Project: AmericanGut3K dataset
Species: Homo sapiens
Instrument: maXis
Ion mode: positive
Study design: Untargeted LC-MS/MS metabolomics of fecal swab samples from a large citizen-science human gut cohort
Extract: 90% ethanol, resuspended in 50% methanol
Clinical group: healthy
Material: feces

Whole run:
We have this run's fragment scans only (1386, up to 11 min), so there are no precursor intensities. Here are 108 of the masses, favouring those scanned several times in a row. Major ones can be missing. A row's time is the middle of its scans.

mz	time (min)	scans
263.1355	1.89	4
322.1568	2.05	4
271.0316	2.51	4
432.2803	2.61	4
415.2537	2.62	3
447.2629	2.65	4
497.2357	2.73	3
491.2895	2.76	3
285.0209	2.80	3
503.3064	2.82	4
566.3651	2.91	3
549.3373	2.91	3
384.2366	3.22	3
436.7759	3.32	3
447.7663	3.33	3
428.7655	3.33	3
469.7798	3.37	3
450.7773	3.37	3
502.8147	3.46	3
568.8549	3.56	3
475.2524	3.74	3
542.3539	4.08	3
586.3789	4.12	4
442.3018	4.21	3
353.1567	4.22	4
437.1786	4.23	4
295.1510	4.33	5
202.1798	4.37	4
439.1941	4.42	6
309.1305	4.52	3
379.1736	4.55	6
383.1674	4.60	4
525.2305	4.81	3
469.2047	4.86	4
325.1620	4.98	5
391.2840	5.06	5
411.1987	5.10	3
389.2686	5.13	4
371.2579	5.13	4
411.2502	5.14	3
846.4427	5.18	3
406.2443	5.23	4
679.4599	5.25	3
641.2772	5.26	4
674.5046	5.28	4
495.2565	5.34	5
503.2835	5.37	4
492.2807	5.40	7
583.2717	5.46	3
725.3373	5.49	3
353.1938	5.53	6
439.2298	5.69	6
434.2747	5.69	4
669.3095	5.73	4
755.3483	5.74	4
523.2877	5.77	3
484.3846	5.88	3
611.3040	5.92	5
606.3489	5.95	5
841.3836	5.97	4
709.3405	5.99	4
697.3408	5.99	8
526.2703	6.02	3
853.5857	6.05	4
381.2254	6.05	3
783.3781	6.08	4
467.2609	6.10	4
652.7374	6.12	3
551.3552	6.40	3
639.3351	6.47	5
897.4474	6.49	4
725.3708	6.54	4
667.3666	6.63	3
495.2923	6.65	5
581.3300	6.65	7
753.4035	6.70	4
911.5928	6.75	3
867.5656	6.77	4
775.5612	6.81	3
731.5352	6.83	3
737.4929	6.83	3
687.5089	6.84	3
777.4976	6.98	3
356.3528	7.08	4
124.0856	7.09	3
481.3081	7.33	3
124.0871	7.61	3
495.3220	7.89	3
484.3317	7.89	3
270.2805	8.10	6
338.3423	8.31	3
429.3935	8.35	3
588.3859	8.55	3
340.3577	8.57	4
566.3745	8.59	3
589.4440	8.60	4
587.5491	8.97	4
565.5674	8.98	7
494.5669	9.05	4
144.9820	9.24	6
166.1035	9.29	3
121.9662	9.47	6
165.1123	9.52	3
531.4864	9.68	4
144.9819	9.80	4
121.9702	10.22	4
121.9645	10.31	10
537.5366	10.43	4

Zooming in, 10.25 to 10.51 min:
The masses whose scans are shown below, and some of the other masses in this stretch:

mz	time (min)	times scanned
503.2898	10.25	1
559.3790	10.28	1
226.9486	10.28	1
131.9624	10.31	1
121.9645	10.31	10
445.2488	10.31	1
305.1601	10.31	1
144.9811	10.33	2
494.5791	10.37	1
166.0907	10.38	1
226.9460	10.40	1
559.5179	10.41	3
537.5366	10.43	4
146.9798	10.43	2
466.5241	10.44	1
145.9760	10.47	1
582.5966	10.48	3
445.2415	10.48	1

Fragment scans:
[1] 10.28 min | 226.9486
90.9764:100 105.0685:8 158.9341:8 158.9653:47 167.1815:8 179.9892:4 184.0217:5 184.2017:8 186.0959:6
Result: Reads as salt cluster ion. This scan alone may not settle the call.

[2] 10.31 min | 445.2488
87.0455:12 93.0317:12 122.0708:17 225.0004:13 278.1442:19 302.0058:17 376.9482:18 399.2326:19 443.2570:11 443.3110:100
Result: Ion formula probably C28H33N2O3+. This scan alone may not settle the call.

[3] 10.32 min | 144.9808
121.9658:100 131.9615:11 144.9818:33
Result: Reads as inorganic or metal-containing ion.

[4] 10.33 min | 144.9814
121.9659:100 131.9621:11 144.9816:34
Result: Reads as inorganic or metal-containing ion.

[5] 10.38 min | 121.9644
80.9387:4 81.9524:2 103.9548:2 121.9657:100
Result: Reads as inorganic or metal-containing ion. This scan alone may not settle the call.

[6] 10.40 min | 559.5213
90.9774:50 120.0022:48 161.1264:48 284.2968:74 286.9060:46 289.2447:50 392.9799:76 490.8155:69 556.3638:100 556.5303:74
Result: Ion formula probably C34H68N2NaO2+. Another ion of the same compound would help confirm this.

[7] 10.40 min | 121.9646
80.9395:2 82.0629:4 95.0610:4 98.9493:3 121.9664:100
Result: Reads as inorganic or metal-containing ion. This scan alone may not settle the call.

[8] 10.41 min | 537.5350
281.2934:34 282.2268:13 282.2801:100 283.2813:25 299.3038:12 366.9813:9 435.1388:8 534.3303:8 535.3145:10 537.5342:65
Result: Ion C34H69N2O2+, likely [M+H]+ of C34H68N2O2; structure open.
Peak formulas, by exact mass: 537.5342 precursor | 299.3038 C18H39N2O+ | 282.2801 C18H36NO+ | 281.2934 C18H37N2+
Ranked candidates for C34H68N2O2 [M+H]+: N-[2-(hexadecanoylamino)ethyl]hexadecanamide, CCCCCCCCCCCCCCCC(=O)NCCNC(=O)CCCCCCCCCCCCCCC: 29% | 2-hexyl-N-[2-(2-hexyldecanoylamino)ethyl]decanamide, CCCCCCCCC(CCCCCC)C(=O)NCCNC(=O)C(CCCCCC)CCCCCCCC: 5% | not listed: 66%

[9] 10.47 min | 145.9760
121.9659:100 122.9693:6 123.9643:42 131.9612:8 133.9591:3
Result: Reads as inorganic or metal-containing ion.

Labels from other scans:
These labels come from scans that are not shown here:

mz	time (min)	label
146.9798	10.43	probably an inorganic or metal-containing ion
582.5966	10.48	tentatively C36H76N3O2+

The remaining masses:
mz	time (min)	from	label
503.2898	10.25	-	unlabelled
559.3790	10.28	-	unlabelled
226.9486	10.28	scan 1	probably a salt cluster ion
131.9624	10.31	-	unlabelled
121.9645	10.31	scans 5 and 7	probably an inorganic or metal-containing ion
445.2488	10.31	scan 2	tentatively C28H33N2O3+
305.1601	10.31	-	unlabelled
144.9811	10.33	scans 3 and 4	probably an inorganic or metal-containing ion
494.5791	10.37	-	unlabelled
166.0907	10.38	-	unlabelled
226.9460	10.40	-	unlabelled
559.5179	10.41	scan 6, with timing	probably [M+Na]+ of the molecule that gives 537.5366 (C34H68N2O2)
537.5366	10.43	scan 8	probably C34H68N2O2 [M+H]+
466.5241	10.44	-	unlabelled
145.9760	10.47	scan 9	probably an inorganic or metal-containing ion
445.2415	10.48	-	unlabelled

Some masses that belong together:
- At 10.43 min, 2 masses probably come from one molecule, C34H68N2O2: 537.5366 [M+H]+ and 559.5179 [M+Na]+.